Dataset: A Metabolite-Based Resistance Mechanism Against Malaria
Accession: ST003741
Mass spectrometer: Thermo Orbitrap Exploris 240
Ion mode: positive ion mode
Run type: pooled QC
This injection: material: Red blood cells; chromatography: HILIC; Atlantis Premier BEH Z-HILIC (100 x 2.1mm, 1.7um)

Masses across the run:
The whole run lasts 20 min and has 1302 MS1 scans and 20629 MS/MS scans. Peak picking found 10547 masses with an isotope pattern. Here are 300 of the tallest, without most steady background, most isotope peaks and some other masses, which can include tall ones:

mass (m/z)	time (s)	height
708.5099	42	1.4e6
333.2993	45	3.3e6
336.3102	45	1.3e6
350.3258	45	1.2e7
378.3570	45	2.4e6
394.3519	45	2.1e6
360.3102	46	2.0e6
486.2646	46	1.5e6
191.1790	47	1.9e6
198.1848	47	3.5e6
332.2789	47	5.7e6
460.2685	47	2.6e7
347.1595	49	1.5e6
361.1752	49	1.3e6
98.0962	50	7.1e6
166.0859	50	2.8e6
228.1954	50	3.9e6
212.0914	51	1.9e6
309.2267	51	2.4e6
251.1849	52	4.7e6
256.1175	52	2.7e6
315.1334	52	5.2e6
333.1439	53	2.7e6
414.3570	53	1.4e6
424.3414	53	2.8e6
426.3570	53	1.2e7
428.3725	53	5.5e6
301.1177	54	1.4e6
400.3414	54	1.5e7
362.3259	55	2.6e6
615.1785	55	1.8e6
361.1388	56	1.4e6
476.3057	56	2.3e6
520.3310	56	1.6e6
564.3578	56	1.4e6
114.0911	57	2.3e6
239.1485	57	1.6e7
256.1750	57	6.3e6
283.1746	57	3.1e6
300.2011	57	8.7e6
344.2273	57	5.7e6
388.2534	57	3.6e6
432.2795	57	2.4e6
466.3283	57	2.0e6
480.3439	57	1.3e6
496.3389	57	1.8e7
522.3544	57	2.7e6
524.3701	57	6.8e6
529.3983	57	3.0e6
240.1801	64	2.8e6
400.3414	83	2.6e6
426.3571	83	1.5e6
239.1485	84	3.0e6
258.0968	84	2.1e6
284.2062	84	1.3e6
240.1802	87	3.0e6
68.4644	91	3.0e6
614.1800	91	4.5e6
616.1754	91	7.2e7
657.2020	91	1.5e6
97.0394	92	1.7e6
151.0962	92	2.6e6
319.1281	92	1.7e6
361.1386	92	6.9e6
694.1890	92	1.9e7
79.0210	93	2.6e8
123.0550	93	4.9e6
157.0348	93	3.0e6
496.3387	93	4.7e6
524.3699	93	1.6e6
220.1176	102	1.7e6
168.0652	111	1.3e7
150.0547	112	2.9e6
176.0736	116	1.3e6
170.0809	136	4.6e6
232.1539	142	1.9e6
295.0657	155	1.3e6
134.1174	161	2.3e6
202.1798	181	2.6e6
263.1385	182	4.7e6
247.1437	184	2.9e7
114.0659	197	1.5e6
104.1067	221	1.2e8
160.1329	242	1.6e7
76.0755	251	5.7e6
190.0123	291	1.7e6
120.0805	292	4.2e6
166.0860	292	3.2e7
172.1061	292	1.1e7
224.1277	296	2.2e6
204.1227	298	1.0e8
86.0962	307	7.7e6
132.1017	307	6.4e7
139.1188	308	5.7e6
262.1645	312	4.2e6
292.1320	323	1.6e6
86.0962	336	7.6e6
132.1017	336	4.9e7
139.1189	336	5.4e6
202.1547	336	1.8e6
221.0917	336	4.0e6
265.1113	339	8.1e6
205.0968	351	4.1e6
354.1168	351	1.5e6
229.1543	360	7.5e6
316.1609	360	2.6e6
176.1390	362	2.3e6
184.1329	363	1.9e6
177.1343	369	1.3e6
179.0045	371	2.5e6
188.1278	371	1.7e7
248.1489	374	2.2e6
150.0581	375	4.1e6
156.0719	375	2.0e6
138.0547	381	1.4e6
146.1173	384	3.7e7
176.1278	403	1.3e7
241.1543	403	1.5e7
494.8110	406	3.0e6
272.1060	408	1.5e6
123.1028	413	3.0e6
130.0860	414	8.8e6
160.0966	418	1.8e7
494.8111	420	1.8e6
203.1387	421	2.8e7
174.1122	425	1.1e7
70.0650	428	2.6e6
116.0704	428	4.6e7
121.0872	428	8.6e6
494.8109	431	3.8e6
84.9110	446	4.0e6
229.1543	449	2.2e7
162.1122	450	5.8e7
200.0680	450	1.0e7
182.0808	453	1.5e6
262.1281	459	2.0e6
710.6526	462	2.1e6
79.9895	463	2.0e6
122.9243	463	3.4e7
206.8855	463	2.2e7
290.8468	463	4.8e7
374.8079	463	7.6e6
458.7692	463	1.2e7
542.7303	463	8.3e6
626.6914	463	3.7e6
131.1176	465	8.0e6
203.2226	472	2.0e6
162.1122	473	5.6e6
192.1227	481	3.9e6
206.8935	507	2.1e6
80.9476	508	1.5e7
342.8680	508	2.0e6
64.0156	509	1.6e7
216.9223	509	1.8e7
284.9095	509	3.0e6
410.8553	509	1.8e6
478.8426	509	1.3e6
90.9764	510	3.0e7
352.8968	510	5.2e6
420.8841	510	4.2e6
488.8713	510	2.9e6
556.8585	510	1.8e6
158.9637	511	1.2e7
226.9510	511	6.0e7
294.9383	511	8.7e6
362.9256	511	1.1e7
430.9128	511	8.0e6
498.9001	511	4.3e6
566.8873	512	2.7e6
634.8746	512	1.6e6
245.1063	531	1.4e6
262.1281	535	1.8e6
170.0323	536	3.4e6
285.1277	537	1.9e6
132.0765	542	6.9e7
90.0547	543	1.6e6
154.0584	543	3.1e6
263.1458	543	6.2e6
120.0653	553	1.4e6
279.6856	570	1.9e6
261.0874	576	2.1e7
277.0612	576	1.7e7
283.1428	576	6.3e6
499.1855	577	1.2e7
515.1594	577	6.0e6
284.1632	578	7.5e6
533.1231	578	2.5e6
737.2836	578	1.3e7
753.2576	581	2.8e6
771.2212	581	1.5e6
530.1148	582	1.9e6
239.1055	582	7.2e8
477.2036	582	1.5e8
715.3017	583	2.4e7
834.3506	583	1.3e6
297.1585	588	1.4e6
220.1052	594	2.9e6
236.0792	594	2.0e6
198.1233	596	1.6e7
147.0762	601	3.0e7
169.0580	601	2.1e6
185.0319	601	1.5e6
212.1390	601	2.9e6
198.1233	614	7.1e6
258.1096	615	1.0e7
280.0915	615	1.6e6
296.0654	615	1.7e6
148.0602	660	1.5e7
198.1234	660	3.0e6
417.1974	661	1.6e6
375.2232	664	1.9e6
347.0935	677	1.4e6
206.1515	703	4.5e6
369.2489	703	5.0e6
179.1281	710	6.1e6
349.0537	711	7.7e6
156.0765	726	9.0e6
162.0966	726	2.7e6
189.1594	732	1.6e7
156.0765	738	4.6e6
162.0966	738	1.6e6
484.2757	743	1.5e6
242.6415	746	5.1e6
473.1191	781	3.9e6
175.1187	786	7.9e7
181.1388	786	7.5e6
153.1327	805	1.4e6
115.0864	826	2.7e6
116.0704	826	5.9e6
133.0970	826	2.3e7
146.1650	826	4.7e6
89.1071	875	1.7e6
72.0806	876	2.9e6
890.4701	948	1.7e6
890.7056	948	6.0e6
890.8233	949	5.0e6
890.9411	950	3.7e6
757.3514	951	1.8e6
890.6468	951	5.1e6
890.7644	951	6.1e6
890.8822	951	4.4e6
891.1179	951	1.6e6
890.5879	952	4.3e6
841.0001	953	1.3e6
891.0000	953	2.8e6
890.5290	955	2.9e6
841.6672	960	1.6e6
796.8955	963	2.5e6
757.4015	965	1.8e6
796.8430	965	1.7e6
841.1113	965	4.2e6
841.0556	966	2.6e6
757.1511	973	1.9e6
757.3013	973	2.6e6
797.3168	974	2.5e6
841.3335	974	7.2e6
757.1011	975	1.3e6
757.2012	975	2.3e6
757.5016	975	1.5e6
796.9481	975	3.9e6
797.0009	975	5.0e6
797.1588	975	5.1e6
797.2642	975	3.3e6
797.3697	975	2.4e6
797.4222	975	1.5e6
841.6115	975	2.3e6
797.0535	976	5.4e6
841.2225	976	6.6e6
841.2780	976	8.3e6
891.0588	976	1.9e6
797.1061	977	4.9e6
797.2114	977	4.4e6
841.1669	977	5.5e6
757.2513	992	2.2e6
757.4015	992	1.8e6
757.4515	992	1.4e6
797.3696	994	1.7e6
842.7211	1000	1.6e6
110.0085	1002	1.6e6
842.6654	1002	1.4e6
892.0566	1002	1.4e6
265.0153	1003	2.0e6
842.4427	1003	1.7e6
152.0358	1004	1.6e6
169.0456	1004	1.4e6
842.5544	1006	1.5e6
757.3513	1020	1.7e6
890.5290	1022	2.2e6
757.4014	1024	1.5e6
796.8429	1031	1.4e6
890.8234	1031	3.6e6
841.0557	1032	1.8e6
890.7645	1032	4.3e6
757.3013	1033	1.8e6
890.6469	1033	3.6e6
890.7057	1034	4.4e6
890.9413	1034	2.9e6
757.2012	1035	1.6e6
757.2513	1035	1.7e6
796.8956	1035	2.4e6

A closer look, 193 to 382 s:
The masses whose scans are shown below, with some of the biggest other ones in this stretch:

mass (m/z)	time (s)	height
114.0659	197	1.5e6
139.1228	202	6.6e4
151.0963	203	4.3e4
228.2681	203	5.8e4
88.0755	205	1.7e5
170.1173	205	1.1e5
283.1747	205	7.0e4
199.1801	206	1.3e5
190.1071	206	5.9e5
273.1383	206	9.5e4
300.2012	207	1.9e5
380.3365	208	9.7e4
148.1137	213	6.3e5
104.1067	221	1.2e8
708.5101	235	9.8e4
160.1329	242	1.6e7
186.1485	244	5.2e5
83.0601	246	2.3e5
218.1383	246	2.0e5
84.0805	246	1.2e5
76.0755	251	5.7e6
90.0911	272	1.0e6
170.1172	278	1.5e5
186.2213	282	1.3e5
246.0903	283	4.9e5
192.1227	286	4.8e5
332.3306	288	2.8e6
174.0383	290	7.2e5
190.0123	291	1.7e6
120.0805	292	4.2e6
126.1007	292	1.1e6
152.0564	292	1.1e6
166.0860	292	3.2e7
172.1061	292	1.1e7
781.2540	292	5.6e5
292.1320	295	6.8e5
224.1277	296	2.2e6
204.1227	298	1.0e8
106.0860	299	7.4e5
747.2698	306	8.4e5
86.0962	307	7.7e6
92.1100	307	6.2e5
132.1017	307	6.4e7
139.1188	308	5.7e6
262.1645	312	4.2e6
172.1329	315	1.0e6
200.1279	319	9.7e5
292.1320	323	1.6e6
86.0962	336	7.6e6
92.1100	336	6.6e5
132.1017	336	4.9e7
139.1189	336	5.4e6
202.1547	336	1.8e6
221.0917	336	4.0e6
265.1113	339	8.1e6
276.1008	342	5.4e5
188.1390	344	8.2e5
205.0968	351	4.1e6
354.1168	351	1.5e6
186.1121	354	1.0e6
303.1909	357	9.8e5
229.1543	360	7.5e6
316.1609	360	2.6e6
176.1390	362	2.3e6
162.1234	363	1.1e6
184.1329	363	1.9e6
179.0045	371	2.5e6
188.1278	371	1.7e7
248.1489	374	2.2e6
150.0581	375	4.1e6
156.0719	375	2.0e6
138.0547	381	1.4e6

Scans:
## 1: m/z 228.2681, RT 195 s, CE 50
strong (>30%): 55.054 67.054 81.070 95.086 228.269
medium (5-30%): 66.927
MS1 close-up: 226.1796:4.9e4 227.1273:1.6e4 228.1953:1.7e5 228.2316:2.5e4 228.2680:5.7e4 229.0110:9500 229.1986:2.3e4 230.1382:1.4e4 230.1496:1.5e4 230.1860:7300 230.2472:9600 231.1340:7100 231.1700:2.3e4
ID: Composition C15H34N+; not identified further. The spectrum may be mixed.

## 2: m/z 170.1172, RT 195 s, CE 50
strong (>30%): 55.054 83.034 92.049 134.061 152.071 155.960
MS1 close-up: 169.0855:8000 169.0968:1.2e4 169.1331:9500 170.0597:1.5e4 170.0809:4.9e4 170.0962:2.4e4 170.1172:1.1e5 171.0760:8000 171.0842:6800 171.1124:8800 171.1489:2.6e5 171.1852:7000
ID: Tentative composition C9H16NO2+. Some main peaks are unassigned, so the spectrum may be mixed.

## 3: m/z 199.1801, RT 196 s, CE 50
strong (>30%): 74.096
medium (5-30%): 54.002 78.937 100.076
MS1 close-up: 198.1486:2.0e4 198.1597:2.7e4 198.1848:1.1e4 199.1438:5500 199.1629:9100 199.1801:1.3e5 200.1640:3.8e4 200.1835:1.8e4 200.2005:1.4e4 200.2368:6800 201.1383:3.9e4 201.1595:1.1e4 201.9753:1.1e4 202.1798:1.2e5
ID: Ion C11H23N2O+, likely [M+H]+ of C11H22N2O; structure open. Confidence 0.71. Likely class: Organic carbonic acids and derivatives.
Peak formulas, by exact mass: 100.076 C5H10NO+ (loss of C6H13N) | 74.096 C4H12N+
Possible structures for C11H22N2O [M+H]+ (probability): 3-cyclohexyl-1,1-diethylurea, CCN(CC)C(=O)NC1CCCCC1: 0.37 | none of these: 0.63

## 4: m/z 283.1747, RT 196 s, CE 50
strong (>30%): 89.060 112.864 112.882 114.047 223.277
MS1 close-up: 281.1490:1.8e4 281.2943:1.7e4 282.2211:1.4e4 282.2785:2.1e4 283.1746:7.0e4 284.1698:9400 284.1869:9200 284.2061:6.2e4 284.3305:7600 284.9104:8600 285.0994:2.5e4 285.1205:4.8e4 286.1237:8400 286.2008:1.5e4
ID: [M+H]+ of C12H26O7; a weak lead is Hexaethylene glycol, OCCOCCOCCOCCOCCOCCO or something close to it. Some main peaks are unassigned, so the spectrum may be mixed.

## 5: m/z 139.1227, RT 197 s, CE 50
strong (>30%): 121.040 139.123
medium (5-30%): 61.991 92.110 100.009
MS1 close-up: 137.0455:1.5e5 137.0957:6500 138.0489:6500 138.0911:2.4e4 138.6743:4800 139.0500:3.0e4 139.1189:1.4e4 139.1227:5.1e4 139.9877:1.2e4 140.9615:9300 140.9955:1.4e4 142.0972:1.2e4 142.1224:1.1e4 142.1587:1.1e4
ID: Tentative composition C8H15N2+.

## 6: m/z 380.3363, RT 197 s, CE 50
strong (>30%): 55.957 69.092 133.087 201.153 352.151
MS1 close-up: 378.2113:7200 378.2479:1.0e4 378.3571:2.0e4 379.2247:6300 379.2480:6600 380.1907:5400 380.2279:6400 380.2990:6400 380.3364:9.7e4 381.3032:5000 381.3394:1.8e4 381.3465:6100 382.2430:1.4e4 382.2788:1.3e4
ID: Tentative composition C20H46NO5+. This scan alone may not settle the call. Some main peaks are unassigned, so the spectrum may be mixed.

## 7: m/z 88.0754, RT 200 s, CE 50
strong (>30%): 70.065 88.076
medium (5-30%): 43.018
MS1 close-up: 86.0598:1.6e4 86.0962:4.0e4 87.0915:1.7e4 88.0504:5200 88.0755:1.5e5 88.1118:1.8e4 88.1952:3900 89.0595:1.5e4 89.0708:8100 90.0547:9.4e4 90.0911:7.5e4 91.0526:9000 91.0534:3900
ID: Ion C4H10NO+, likely [M+H]+ of C4H9NO; structure open. Confidence 0.88.
Peak formulas, by exact mass: 88.076 C4H10NO+ precursor | 70.065 C4H8N+ (loss of H2O) | 43.018 C2H3O+ (loss of C2H7N)
Possible structures for C4H9NO [M+H]+ (probability): Dimethylacetamide, CC(=O)N(C)C: 0.24 | 3-aminobutan-2-one, CC(=O)C(C)N: 0.07 | pyrrolidin-3-ol, OC1CCNC1: 0.04 | 2-(1-Aziridinyl)ethanol, OCCN1CC1: 0.03 | none of these: 0.62

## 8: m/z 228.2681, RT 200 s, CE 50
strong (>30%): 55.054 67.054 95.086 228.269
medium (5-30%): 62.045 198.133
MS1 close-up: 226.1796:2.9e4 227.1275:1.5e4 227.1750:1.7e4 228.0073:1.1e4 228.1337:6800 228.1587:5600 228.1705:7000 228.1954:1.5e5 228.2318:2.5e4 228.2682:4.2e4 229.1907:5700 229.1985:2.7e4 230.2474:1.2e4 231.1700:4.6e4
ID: Tentative composition C15H34N+. The spectrum may be mixed.

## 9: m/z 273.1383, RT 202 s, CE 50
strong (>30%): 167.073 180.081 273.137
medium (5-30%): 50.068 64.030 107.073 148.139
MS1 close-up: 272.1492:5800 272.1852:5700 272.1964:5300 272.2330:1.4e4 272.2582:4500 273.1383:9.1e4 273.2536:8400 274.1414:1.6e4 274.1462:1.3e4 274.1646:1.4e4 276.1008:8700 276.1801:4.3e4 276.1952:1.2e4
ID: Composition C19H17N2+; not identified further. This scan alone may not settle the call. Confidence 0.94.
Peak formulas, by exact mass: 273.137 C19H17N2+ precursor | 180.081 C13H10N+ (loss of C6H7N) | 167.073 C12H9N+• | 107.073 C7H9N+•

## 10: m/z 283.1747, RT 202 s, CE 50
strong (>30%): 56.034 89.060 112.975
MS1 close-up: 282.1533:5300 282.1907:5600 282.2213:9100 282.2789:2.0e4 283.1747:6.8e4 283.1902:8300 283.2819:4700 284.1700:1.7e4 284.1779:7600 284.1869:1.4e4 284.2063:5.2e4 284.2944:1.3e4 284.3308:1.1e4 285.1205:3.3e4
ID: Tentative composition C12H27O7+. Some main peaks are unassigned, so the spectrum may be mixed.

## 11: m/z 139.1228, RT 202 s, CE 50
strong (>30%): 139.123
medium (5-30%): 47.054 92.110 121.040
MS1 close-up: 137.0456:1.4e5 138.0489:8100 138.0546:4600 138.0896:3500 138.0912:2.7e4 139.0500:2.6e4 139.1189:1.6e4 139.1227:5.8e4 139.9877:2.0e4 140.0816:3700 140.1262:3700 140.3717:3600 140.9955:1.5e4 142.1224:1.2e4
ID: Composition C8H15N2+; not identified further. This scan alone may not settle the call.

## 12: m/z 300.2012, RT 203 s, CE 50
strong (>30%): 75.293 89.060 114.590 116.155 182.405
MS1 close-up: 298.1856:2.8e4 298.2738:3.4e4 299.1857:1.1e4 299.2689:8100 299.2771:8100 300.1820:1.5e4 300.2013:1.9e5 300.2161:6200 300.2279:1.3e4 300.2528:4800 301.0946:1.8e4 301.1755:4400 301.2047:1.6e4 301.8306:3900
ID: Composition C12H30NO7+; not identified further. This scan alone may not settle the call. Some main peaks are unassigned, so the spectrum may be mixed.

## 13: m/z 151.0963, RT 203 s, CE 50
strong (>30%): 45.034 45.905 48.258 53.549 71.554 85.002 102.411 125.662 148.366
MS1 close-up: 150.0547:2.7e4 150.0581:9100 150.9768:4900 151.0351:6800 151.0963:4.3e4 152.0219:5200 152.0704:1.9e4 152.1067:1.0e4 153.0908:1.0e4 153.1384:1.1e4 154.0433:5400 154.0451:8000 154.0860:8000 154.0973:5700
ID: Ion C6H15O4+, likely [M+H]+ of C6H14O4; structure open. Some main peaks are unassigned, so the spectrum may be mixed.

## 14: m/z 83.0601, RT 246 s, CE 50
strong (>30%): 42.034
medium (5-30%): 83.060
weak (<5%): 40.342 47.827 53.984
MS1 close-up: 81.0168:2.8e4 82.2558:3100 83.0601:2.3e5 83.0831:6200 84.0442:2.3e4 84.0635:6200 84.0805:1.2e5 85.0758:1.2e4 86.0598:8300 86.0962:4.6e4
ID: Composition C4H7N2+; not identified further. This scan alone may not settle the call. Confidence 0.97.
Peak formulas, by exact mass: 83.060 C4H7N2+ precursor | 42.034 C2H4N+ (loss of C2H3N)

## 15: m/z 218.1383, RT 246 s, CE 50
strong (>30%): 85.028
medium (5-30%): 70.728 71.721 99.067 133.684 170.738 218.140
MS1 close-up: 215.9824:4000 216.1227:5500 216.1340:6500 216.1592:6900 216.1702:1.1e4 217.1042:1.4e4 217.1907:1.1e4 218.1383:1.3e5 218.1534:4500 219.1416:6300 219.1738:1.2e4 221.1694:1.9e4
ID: Composition C10H20NO4+; not identified further. This scan alone may not settle the call. Confidence 0.98.
Peak formulas, by exact mass: 218.140 C10H20NO4+ precursor | 85.028 C4H5O2+

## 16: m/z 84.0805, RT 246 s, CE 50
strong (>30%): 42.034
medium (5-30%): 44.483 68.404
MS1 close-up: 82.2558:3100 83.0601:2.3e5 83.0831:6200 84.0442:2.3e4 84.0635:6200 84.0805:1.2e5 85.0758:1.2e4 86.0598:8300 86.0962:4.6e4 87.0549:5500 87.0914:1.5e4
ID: Composition C5H10N+; not identified further. This scan alone may not settle the call. Confidence 0.97.
Peak formulas, by exact mass: 42.034 C2H4N+ (loss of C3H6)

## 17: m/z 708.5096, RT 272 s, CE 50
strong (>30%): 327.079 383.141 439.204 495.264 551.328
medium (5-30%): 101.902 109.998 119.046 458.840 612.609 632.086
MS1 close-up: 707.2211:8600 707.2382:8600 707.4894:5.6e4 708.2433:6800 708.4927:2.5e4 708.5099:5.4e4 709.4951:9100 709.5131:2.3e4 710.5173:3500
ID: Ranked ion formulas (unconfirmed): C44H71NO4P+, score 0.17.

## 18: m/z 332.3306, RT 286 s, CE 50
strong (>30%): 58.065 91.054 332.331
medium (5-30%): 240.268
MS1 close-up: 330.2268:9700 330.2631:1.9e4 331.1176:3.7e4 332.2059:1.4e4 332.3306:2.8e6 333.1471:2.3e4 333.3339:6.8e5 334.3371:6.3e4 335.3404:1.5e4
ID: Benzyl-dimethyl-tetradecylammonium, CCCCCCCCCCCCCC[N+](C)(C)Cc1ccccc1 or a close isomer (C23H42N, [M]+). Confidence 0.97. Likely class: Benzene and substituted derivatives.
Peak formulas, by exact mass: 332.331 C23H42N+ precursor | 240.268 C16H34N+ (loss of C7H8) | 91.054 C7H7+ | 58.065 C3H8N+

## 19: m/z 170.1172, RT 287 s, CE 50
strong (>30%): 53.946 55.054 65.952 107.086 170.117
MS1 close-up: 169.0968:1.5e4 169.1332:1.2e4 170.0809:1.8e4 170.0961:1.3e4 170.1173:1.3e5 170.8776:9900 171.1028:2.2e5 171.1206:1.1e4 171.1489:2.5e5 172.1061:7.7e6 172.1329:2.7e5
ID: Composition C9H16NO2+; not identified further. Confidence 0.97.
Peak formulas, by exact mass: 170.117 C9H16NO2+ precursor | 107.086 C8H11+ (loss of CH5NO2) | 55.054 C4H7+

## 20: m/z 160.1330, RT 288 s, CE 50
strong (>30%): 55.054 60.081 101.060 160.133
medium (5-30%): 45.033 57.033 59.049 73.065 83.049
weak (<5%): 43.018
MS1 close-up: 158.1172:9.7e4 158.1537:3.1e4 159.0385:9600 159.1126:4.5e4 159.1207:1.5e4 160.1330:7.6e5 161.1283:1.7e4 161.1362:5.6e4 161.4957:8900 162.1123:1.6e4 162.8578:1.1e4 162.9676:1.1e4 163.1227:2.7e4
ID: Composition C8H18NO2+; not identified further. Confidence 1.00.
Peak formulas, by exact mass: 160.133 C8H18NO2+ precursor | 101.060 C5H9O2+ (loss of C3H9N) | 83.049 C5H7O+ | 73.065 C4H9O+ (loss of C4H9NO) | 60.081 C3H10N+ | 59.049 C3H7O+ | 57.033 C3H5O+ | 55.054 C4H7+ | 45.033 C2H5O+

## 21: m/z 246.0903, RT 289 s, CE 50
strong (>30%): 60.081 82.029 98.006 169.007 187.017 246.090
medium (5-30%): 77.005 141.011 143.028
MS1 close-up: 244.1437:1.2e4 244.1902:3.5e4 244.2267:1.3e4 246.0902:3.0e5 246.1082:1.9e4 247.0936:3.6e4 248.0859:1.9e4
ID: Composition C9H16N3O3S+; not identified further. Confidence 0.99. Likely class: Carboxylic acids and derivatives.
Peak formulas, by exact mass: 246.090 C9H16N3O3S+ precursor | 187.017 C6H7N2O3S+ (loss of C3H9N) | 169.007 C6H5N2O2S+ | 143.028 C5H7N2OS+ | 141.011 C5H5N2OS+ | 98.006 C4H4NS+ | 82.029 C4H4NO+ | 77.005 C2H5OS+ | 60.081 C3H10N+
Possible structures for C9H15N3O3S [M+H]+ (probability): C[N+](C)(C)C(CC1NC(=S)NC1=O)C(=O)[O-] (in silico): 0.08 | C[N+](C)(C)C(C(=O)[O-])C(O)c1c[nH]c(=S)[nH]1: 0.06 | none of these: 0.86

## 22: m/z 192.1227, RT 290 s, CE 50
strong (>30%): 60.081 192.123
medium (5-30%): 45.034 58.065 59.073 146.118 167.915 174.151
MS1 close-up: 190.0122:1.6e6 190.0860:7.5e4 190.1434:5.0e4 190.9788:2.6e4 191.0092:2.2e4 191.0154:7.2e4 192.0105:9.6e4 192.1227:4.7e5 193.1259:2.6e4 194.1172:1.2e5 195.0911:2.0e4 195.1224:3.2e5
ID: Composition C8H18NO4+; not identified further. Confidence 1.00.
Peak formulas, by exact mass: 192.123 C8H18NO4+ precursor | 146.118 C7H16NO2+ (loss of CH2O2) | 60.081 C3H10N+ | 58.065 C3H8N+ | 45.034 C2H5O+

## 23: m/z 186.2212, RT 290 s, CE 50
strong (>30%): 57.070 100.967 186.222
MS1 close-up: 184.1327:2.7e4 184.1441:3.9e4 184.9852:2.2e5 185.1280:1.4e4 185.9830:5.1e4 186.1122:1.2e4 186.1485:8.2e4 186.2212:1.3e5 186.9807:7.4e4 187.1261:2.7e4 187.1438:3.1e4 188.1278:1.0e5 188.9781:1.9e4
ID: Composition C12H28N+; not identified further. Confidence 1.00. Likely class: Organonitrogen compounds.
Peak formulas, by exact mass: 186.222 C12H28N+ precursor | 57.070 C4H9+

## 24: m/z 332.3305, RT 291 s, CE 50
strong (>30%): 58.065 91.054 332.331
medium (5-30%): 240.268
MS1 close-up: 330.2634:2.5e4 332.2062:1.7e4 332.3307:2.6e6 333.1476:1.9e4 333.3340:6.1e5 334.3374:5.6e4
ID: Benzyl-dimethyl-tetradecylammonium, CCCCCCCCCCCCCC[N+](C)(C)Cc1ccccc1 or a close isomer (C23H42N, [M]+). Confidence 0.97. Likely class: Benzene and substituted derivatives.
Peak formulas, by exact mass: 332.331 C23H42N+ precursor | 240.268 C16H34N+ (loss of C7H8) | 91.054 C7H7+ | 58.065 C3H8N+

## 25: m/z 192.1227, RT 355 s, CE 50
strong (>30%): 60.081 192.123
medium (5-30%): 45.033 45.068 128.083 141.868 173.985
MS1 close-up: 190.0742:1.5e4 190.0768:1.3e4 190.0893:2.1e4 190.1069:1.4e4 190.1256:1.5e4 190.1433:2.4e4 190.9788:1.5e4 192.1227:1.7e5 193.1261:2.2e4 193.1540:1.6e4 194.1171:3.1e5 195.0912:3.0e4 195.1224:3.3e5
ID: Tentative composition C8H18NO4+. Confidence 0.80.
Peak formulas, by exact mass: 192.123 C8H18NO4+ precursor | 60.081 C3H10N+ | 45.033 C2H5O+

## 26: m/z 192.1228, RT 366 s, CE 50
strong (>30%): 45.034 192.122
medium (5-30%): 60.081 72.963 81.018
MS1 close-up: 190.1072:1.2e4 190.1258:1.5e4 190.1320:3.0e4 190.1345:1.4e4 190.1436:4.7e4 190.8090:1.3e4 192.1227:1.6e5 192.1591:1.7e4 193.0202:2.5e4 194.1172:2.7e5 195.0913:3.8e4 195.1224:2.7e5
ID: Ion C8H18NO4+, likely [M+H]+ of C8H17NO4; structure open. Confidence 0.78.
Peak formulas, by exact mass: 192.122 C8H18NO4+ precursor | 60.081 C3H10N+ | 45.034 C2H5O+

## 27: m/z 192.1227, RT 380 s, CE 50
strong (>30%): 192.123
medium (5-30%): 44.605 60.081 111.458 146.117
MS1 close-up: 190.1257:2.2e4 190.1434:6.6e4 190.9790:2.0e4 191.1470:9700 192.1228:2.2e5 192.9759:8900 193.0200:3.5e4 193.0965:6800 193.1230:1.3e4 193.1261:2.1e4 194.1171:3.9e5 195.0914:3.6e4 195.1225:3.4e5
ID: Composition C8H18NO4+; not identified further. Confidence 0.99. Likely class: Carboxylic acids and derivatives.
Peak formulas, by exact mass: 192.123 C8H18NO4+ precursor | 146.117 C7H16NO2+ (loss of CH2O2) | 60.081 C3H10N+

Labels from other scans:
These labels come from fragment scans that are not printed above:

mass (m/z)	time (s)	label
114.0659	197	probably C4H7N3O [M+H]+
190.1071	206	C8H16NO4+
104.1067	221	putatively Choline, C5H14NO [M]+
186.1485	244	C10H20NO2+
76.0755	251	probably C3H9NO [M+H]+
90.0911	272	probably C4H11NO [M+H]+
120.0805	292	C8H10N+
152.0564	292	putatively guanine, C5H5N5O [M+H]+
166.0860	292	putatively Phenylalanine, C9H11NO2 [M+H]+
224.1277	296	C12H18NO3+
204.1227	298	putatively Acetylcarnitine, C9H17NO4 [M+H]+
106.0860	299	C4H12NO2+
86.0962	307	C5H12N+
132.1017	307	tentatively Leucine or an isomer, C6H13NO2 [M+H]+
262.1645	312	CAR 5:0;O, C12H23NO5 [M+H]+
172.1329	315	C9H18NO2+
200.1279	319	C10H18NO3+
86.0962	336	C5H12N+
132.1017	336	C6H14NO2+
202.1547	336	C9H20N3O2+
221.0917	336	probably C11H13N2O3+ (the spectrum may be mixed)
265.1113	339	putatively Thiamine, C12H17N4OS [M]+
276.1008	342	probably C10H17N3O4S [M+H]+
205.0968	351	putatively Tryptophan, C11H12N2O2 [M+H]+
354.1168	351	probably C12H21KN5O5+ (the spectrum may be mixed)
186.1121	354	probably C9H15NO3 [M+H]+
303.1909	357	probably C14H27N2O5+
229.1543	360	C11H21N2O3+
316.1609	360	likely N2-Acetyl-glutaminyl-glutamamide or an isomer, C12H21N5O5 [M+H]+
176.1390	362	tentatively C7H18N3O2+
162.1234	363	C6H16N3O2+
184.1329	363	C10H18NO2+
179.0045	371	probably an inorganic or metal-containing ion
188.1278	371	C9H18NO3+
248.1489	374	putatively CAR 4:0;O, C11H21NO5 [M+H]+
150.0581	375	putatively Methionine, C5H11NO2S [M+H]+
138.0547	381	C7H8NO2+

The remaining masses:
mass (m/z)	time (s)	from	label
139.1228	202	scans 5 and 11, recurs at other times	tentatively C8H15N2+ (perhaps background, or a peak's tail)
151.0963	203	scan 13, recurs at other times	probably C6H14O4 [M+H]+ (the spectrum may be mixed) (perhaps background, or a peak's tail)
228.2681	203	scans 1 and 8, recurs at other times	probably C15H34N+ (the spectrum may be mixed) (perhaps background, or a peak's tail)
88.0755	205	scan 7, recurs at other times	probably C4H9NO [M+H]+ (perhaps background, or a peak's tail)
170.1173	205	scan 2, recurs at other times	tentatively C9H16NO2+ (the spectrum may be mixed) (perhaps background, or a peak's tail)
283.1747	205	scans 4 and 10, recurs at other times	tentatively Hexaethylene glycol or an isomer, C12H26O7 [M+H]+ (the spectrum may be mixed), usually a lab contaminant (perhaps background, or a peak's tail)
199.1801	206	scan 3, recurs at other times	probably C11H22N2O [M+H]+ (perhaps background, or a peak's tail)
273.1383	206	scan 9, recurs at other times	probably C19H17N2+ (perhaps background, or a peak's tail)
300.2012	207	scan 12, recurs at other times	probably C12H30NO7+ (the spectrum may be mixed) (perhaps background, or a peak's tail)
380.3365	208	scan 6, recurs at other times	tentatively C20H46NO5+ (the spectrum may be mixed) (perhaps background, or a peak's tail)
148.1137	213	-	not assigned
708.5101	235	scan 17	not assigned
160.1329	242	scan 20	C8H18NO2+
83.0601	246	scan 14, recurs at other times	probably C4H7N2+ (perhaps background, or a peak's tail)
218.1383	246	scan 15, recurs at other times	probably C10H20NO4+ (perhaps background, or a peak's tail)
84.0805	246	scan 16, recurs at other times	probably C5H10N+ (perhaps background, or a peak's tail)
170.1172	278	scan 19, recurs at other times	C9H16NO2+ (perhaps background, or a peak's tail)
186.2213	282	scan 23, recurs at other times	C12H28N+ (perhaps background, or a peak's tail)
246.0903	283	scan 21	C9H16N3O3S+
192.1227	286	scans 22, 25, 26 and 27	probably C8H17NO4 [M+H]+
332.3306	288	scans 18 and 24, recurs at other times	Benzyl-dimethyl-tetradecylammonium or an isomer, C23H42N [M]+, usually a lab contaminant (perhaps background, or a peak's tail)
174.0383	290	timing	probably [M+Na]+ of the molecule that gives 152.0564 (putatively guanine)
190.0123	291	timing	probably [M+K]+ of the molecule that gives 152.0564 (putatively guanine)
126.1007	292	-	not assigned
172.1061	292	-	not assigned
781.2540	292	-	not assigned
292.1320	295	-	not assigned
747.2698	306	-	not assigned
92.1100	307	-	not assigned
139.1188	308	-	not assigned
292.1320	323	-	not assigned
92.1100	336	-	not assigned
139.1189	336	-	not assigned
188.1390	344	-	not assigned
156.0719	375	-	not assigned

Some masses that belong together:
- At 292 s, 3 masses probably come from one molecule, putatively guanine (C5H5N5O): 152.0564 [M+H]+, 174.0383 [M+Na]+ and 190.0123 [M+K]+.